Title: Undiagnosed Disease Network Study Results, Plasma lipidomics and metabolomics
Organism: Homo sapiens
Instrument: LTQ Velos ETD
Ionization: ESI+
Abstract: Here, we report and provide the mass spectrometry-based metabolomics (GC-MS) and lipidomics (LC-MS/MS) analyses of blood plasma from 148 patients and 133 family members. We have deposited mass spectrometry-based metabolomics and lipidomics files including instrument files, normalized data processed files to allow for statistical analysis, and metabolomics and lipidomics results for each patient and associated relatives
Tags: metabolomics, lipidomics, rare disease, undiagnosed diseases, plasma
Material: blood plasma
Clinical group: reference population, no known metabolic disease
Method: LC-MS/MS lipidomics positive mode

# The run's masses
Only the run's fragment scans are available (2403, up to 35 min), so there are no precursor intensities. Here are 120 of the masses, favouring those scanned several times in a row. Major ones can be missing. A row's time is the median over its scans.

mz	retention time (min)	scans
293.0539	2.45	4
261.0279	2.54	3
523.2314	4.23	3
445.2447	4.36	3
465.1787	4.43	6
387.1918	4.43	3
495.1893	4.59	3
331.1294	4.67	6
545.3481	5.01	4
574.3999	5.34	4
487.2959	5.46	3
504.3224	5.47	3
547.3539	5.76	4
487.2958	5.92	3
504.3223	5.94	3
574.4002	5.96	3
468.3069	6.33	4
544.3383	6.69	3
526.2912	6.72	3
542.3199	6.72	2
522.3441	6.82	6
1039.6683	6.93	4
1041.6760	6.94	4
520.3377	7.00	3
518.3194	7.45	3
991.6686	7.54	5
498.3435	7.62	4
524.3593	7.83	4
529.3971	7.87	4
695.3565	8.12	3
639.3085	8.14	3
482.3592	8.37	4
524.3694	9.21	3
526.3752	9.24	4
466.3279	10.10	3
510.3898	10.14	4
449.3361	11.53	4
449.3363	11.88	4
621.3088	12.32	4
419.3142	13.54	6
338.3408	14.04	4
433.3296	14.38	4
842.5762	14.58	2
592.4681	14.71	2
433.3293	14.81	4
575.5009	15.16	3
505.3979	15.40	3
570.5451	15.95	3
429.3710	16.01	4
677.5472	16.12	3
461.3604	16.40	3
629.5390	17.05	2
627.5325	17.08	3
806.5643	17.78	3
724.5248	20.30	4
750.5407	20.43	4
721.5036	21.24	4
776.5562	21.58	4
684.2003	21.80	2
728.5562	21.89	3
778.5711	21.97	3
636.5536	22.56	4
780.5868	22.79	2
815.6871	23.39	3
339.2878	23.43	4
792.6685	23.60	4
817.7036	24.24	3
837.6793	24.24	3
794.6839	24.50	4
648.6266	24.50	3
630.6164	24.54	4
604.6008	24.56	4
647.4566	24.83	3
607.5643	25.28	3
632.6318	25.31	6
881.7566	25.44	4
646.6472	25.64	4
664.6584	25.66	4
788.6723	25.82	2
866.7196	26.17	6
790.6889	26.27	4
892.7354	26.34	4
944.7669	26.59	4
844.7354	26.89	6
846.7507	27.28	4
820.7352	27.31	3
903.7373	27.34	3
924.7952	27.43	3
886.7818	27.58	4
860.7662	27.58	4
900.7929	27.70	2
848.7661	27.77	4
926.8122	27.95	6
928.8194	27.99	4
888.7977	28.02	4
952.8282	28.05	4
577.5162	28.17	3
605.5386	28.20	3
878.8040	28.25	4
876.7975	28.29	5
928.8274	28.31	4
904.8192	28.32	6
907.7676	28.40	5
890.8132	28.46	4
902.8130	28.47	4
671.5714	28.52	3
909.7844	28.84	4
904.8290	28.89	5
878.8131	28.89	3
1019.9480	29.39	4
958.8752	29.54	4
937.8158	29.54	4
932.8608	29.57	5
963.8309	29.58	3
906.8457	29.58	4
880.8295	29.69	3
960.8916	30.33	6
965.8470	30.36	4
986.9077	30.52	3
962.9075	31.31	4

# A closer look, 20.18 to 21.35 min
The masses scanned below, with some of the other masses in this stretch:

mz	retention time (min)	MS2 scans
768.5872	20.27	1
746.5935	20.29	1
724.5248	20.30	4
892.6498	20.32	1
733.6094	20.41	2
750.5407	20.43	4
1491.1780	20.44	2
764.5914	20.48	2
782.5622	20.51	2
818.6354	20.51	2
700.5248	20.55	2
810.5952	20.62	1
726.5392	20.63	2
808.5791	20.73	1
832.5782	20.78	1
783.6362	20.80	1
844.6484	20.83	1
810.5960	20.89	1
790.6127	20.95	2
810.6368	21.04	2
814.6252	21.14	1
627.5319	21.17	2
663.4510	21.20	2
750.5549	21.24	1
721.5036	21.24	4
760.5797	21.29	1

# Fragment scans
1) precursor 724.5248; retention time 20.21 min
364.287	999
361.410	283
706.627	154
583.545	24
Ion formula probably C41H75NO7P+. This scan alone may not settle the call.

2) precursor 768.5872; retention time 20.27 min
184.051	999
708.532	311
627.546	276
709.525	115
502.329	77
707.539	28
Tentatively the lipid PC 36:2 (C44H84NO8P, [M+H-H2O]+).
Peak formulas, by exact mass: 708.532 = C41H75NO6P+ | 627.546 = C38H76O4P+ | 502.329 = C26H49NO6P+

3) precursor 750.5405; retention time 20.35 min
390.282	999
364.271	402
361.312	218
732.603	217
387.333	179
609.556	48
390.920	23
Ion formula probably C43H77NO7P+.

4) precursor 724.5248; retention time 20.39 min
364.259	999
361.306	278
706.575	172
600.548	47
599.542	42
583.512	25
The ion is C41H75NO7P+. This scan alone may not settle the call.
Peak formulas, by exact mass: 364.259 = C18H39NO4P+

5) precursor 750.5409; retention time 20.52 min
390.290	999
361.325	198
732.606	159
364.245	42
Ion formula probably C43H77NO7P+. This scan alone may not settle the call.

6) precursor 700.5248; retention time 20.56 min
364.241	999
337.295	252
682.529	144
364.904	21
Ion formula probably C39H75NO7P+. This scan alone may not settle the call.

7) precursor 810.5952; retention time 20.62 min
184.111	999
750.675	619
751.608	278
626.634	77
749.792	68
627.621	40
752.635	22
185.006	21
Probably PC 38:4, C46H84NO8P, as [M+H]+. This scan alone may not settle the call.
Peak formulas, by exact mass: 184.111 = C13H14N+

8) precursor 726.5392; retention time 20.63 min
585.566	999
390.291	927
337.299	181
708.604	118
Ion formula probably C41H77NO7P+. This scan alone may not settle the call.

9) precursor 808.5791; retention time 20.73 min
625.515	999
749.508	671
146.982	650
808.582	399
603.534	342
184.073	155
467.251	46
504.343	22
Ion formula probably C44H84NNaO8P+.
Peak formulas, by exact mass: 808.582 = precursor | 749.508 = C41H75NaO8P+ | 603.534 = C39H71O4+ | 467.251 = C23H41NaO6P+ | 146.982 = C2H5NaO4P+

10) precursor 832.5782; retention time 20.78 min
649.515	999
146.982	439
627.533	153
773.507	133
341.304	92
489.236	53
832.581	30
Tentatively the lipid PC 38:4 (C46H84NO8P, [M+Na]+).
Peak formulas, by exact mass: 832.581 = precursor | 773.507 = C43H75NaO8P+ | 627.533 = C41H71O4+ | 489.236 = C25H39NaO6P+ | 341.304 = C21H41O3+ | 146.982 = C2H5NaO4P+

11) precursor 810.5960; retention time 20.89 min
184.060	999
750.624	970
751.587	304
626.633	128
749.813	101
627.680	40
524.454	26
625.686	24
Ion formula probably C46H85NO8P+. This scan alone may not settle the call.
Peak formulas, by exact mass: 751.587 = C44H82NO6P+• | 184.060 = C8H10NO4+

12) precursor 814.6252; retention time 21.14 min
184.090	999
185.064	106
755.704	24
Ion formula probably C46H89NO8P+. This scan alone may not settle the call.

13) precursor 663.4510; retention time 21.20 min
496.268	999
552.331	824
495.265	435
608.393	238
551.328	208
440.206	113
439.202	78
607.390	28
Likely Tris(2,4-di-tert-butylphenyl)phosphate, CC(C)(C)c1ccc(OP(=O)(Oc2ccc(C(C)(C)C)cc2C(C)(C)C)Oc2ccc(C(C)(C)C)cc2C(C)(C)C)c(C(C)(C)C)c1 (C42H63O4P, [M+H]+).

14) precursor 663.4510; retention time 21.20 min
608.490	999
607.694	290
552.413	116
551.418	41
The ion is C42H64O4P+. This scan alone may not settle the call. Much of the strong signal is not assigned to this ion.

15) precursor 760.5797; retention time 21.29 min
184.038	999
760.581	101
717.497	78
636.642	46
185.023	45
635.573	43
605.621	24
Ion formula probably C42H83NO8P+.
Peak formulas, by exact mass: 760.581 = precursor | 635.573 = C37H80O5P+ | 184.038 = C11H6NO2+

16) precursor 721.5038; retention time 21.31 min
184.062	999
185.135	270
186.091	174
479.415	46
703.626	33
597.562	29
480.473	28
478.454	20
Ion formula probably C38H73O12+. This scan alone may not settle the call. Much of the strong signal is not assigned to this ion.

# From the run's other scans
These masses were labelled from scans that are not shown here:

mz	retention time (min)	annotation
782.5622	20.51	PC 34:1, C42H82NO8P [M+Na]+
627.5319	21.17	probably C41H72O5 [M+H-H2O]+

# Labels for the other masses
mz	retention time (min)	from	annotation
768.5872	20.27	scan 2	tentatively PC 36:2, C44H84NO8P [M+H-H2O]+
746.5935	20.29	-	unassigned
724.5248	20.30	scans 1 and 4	tentatively C41H75NO7P+
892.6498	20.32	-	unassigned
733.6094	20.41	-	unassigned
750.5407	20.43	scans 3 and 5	tentatively C43H77NO7P+
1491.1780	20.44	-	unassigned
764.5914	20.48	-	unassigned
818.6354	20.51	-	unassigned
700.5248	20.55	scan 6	tentatively C39H75NO7P+
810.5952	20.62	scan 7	likely PC 38:4, C46H84NO8P [M+H]+
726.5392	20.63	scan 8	tentatively C41H77NO7P+
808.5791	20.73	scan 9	tentatively C44H84NNaO8P+
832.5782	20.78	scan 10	tentatively PC 38:4, C46H84NO8P [M+Na]+
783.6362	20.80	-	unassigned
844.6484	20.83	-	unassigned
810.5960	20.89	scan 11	tentatively C46H85NO8P+
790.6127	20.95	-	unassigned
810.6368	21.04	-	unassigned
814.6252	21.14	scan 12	tentatively C46H89NO8P+
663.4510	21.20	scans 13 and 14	likely Tris(2,4-di-tert-butylphenyl)phosphate, C42H63O4P [M+H]+, usually a lab contaminant
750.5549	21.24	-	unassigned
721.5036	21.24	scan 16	tentatively C38H73O12+ (the spectrum may be mixed)
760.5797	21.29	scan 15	tentatively C42H83NO8P+